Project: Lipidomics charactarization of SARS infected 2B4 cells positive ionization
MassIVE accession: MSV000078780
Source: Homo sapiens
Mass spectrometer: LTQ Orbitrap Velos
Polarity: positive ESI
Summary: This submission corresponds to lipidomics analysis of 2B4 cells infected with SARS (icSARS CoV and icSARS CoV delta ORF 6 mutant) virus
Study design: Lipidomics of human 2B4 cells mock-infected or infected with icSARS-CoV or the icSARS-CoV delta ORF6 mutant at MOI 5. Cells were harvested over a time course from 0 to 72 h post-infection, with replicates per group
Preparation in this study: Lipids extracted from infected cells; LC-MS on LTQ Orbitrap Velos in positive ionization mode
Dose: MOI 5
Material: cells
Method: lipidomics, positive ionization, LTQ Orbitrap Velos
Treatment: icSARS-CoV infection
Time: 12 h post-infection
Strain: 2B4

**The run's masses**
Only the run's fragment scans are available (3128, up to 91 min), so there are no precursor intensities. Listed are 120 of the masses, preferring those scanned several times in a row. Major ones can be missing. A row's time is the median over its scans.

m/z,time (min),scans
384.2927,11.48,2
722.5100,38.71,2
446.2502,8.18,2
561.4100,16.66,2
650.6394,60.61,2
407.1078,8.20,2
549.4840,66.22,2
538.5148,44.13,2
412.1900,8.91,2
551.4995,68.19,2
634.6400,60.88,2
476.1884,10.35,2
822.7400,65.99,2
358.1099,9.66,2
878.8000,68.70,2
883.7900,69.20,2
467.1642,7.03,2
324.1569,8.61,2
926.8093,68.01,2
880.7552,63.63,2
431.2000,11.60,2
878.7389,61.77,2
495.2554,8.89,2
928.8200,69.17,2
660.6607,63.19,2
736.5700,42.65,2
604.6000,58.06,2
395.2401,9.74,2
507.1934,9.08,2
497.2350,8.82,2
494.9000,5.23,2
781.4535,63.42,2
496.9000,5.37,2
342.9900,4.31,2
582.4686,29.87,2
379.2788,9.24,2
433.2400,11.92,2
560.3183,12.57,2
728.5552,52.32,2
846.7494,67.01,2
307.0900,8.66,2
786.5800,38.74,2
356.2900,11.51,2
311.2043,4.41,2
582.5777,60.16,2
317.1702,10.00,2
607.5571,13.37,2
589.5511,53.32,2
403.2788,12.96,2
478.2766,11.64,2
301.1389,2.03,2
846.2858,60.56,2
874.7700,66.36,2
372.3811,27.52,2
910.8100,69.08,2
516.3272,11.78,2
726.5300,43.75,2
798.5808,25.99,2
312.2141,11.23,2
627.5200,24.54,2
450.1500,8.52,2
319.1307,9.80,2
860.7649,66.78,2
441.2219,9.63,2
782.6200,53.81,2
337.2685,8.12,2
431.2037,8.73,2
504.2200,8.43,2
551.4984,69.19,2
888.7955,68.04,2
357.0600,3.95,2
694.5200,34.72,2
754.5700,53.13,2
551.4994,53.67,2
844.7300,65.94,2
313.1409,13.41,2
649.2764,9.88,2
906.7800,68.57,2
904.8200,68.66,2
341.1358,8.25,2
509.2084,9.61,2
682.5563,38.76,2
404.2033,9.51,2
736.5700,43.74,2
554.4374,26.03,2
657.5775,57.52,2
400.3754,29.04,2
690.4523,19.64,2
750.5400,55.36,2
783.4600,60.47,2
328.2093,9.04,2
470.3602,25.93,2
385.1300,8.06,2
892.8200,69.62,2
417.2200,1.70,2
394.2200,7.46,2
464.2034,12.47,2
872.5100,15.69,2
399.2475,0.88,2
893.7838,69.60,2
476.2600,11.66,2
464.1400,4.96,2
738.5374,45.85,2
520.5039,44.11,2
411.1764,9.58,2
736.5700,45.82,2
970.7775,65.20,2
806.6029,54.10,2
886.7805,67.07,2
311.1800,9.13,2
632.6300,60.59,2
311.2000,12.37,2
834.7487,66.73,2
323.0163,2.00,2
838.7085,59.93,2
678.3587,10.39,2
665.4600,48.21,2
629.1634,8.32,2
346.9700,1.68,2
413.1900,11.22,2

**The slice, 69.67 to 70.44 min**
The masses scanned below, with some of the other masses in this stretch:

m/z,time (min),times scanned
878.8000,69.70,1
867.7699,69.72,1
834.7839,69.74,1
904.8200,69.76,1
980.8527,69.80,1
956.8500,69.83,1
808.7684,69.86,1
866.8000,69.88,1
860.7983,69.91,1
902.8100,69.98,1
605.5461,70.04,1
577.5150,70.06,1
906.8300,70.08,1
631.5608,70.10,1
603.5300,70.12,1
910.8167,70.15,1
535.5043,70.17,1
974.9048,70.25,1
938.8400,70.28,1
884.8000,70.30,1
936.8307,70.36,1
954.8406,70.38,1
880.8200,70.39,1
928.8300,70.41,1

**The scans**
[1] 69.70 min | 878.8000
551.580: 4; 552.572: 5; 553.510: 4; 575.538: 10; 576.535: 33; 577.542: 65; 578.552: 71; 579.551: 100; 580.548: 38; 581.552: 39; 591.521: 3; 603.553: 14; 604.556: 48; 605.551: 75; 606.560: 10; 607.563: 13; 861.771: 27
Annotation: The ion is C55H106NO6+. The selected precursor is its M+2 isotope peak.

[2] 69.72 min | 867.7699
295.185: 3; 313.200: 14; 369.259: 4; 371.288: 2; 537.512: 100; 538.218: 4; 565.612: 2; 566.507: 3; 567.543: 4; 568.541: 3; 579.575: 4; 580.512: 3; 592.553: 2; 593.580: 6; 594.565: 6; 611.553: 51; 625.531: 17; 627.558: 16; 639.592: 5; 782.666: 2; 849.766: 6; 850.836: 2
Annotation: Best ion formula, uncertain: C57H103O5+. A better scan would help confirm this. Some main peaks are unassigned, so the spectrum may be mixed.

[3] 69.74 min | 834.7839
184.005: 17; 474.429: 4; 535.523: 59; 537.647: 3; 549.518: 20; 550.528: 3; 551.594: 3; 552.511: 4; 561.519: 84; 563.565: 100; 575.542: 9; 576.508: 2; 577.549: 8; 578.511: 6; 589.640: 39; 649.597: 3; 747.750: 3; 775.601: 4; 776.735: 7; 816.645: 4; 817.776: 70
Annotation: Best ion formula, uncertain: C53H104NO5+.

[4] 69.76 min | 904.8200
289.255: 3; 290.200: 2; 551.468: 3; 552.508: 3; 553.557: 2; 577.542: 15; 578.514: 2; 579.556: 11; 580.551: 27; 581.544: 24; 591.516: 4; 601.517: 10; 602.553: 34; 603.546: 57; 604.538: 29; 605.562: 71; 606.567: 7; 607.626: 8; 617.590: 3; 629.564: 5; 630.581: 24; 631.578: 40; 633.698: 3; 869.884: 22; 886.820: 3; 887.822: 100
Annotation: Best ion formula, uncertain: C57H108NO6+. The selected precursor is its M+2 isotope peak.

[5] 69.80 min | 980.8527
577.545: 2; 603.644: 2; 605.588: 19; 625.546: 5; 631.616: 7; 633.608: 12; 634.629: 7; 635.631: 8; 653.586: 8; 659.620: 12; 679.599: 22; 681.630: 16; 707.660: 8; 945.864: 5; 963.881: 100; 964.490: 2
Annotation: Best ion formula, uncertain: C63H114NO6+. A better scan would help confirm this. Some main peaks are unassigned, so the spectrum may be mixed.

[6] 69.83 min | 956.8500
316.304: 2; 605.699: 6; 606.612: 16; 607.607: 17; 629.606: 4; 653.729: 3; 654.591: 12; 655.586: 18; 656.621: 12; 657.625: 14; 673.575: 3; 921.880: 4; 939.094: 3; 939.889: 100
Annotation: Best ion formula, uncertain: C61H112NO6+. The selected precursor is its M+2 isotope peak.

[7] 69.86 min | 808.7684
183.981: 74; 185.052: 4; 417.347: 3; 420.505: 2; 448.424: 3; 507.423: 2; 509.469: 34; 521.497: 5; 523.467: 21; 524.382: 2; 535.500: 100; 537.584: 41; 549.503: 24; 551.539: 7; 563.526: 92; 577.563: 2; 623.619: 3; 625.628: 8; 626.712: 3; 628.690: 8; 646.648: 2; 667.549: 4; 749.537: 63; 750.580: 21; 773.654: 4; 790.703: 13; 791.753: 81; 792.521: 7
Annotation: Best ion formula, uncertain: C51H102NO5+.

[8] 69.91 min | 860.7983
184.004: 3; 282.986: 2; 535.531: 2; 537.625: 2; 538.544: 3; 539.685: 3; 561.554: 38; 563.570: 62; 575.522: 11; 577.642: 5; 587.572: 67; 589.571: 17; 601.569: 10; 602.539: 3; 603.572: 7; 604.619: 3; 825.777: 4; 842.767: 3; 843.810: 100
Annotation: Best ion formula, uncertain: C55H106NO5+. A better scan would help confirm this.

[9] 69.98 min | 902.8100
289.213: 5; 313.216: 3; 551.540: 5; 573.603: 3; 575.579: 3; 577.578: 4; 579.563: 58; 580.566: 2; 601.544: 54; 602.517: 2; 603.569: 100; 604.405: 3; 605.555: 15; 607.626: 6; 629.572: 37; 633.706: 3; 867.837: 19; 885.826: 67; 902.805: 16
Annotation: The ion is C57H108NO6+. A better scan would help confirm this.

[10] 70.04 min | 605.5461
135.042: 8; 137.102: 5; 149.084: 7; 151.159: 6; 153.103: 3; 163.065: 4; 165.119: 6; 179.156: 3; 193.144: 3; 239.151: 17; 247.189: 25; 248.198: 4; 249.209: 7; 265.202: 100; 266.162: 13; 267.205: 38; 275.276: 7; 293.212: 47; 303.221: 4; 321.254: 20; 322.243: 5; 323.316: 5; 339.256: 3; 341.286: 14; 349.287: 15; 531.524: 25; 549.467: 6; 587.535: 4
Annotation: Best ion formula, uncertain: C39H73O4+. A better scan would help confirm this.

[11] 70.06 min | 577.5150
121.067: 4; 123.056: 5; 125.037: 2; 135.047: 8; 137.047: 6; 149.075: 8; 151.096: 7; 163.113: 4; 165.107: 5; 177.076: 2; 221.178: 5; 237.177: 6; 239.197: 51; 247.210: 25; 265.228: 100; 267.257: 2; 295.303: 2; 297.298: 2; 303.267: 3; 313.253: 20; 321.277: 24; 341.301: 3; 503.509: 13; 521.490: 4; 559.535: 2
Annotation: Best ion formula, uncertain: C37H69O4+.

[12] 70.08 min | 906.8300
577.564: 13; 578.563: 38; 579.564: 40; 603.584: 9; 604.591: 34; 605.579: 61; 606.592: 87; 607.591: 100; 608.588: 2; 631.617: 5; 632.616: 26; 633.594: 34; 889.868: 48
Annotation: Best ion formula, uncertain: C57H110NO6+. The selected precursor is its M+2 isotope peak.

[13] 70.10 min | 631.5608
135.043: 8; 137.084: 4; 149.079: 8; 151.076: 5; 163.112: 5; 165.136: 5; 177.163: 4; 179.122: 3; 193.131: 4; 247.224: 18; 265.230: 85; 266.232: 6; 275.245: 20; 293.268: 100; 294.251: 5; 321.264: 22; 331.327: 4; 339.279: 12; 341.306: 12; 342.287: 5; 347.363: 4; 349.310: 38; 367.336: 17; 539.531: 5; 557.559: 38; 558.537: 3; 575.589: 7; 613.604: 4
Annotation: The ion is C41H75O4+. A better scan would help confirm this.

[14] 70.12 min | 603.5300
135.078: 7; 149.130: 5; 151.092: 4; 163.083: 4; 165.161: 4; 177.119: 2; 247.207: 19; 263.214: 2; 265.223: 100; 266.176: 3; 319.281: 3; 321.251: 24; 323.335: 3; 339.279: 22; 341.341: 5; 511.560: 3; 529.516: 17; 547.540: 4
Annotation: Best ion formula, uncertain: C39H71O4+.

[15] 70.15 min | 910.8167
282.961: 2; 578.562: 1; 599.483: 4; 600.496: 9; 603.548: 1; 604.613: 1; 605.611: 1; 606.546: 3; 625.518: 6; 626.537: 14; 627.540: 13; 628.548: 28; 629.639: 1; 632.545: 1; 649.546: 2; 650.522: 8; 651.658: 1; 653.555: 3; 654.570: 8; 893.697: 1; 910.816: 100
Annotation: Best ion formula, uncertain: C59H108NO5+. A better scan would help confirm this.

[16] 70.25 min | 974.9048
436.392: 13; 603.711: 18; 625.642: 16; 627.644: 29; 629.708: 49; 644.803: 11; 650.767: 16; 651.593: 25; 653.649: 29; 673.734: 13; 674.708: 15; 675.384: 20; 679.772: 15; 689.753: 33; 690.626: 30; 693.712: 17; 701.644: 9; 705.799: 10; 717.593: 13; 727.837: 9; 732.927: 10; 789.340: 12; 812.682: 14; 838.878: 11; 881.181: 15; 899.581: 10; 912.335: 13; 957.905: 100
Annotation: Best ion formula, uncertain: C62H120NO6+.

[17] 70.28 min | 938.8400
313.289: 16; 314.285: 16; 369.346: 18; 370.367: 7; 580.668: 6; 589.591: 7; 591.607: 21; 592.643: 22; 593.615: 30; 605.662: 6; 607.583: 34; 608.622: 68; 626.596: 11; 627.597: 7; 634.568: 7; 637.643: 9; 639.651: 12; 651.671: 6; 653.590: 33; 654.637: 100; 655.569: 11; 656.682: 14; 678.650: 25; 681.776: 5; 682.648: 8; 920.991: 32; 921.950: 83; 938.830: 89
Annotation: Best ion formula, uncertain: C61H110NO5+. The selected precursor is its M+2 isotope peak.

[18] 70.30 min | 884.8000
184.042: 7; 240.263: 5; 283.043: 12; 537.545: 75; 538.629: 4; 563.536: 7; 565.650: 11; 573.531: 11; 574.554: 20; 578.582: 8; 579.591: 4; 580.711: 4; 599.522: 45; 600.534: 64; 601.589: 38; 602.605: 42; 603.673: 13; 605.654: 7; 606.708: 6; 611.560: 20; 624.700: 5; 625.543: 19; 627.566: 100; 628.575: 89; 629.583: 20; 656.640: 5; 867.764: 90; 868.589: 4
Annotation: Best ion formula, uncertain: C57H106NO5+. Estimated probability 0.78.
Fragment ions:
  m/z 563.536 C37H71O3+
  m/z 578.582 C38H76NO2+
  m/z 599.522 C39H69NO3+•
  m/z 601.589 C41H77O2+
  m/z 605.654 C42H85O+
  m/z 611.560 C41H73NO2+•
  m/z 627.566 C42H75O3+
  m/z 628.575 C42H76O3+•
  m/z 629.583 C42H77O3+

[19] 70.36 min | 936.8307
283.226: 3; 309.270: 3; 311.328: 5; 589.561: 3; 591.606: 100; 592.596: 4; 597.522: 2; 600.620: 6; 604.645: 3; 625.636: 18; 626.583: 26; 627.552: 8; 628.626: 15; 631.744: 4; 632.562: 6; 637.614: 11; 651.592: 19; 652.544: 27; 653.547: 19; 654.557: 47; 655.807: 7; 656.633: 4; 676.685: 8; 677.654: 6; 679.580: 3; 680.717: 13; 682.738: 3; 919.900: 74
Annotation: Best ion formula, uncertain: C61H110NO5+.

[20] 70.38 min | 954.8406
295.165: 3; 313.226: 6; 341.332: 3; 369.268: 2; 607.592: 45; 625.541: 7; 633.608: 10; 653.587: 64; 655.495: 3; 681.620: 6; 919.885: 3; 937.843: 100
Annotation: The ion is C61H112NO6+. A better scan would help confirm this.

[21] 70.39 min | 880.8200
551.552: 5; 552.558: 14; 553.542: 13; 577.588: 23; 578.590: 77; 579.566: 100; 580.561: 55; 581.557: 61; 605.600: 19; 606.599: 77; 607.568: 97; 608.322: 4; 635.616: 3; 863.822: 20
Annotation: Best ion formula, uncertain: C55H108NO6+. The selected precursor is its M+2 isotope peak.

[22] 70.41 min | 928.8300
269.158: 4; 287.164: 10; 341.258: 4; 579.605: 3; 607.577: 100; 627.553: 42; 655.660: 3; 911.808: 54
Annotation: Best ion formula, uncertain: C59H110NO6+.
Fragment ions:
  m/z 287.164 C21H21N+•
  m/z 607.577 C43H75O+
  m/z 627.553 C38H75O6+

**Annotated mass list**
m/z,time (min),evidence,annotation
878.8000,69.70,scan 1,perhaps an isotope peak of C55H106NO6+
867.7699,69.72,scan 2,tentatively C57H103O5+ (the spectrum may be mixed)
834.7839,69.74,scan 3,tentatively C53H104NO5+
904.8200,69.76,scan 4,perhaps an isotope peak of C57H108NO6+
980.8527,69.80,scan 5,tentatively C63H114NO6+ (the spectrum may be mixed)
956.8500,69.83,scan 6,perhaps an isotope peak of C61H112NO6+
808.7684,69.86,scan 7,tentatively C51H102NO5+
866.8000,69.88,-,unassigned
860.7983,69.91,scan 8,tentatively C55H106NO5+
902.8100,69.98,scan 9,probably C57H108NO6+
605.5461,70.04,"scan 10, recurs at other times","tentatively C39H73O4+ (perhaps background, or a peak's tail)"
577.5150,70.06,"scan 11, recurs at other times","tentatively C37H69O4+ (perhaps background, or a peak's tail)"
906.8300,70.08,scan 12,perhaps an isotope peak of C57H110NO6+
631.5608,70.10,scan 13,probably C41H75O4+
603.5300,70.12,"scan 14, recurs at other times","tentatively C39H71O4+ (perhaps background, or a peak's tail)"
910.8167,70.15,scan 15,tentatively C59H108NO5+
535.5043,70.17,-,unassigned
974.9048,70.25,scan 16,tentatively C62H120NO6+
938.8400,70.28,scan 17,perhaps an isotope peak of C61H110NO5+
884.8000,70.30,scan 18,tentatively C57H106NO5+
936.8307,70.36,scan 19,tentatively C61H110NO5+
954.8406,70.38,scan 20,probably C61H112NO6+
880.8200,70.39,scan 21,perhaps an isotope peak of C55H108NO6+
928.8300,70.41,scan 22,tentatively C59H110NO6+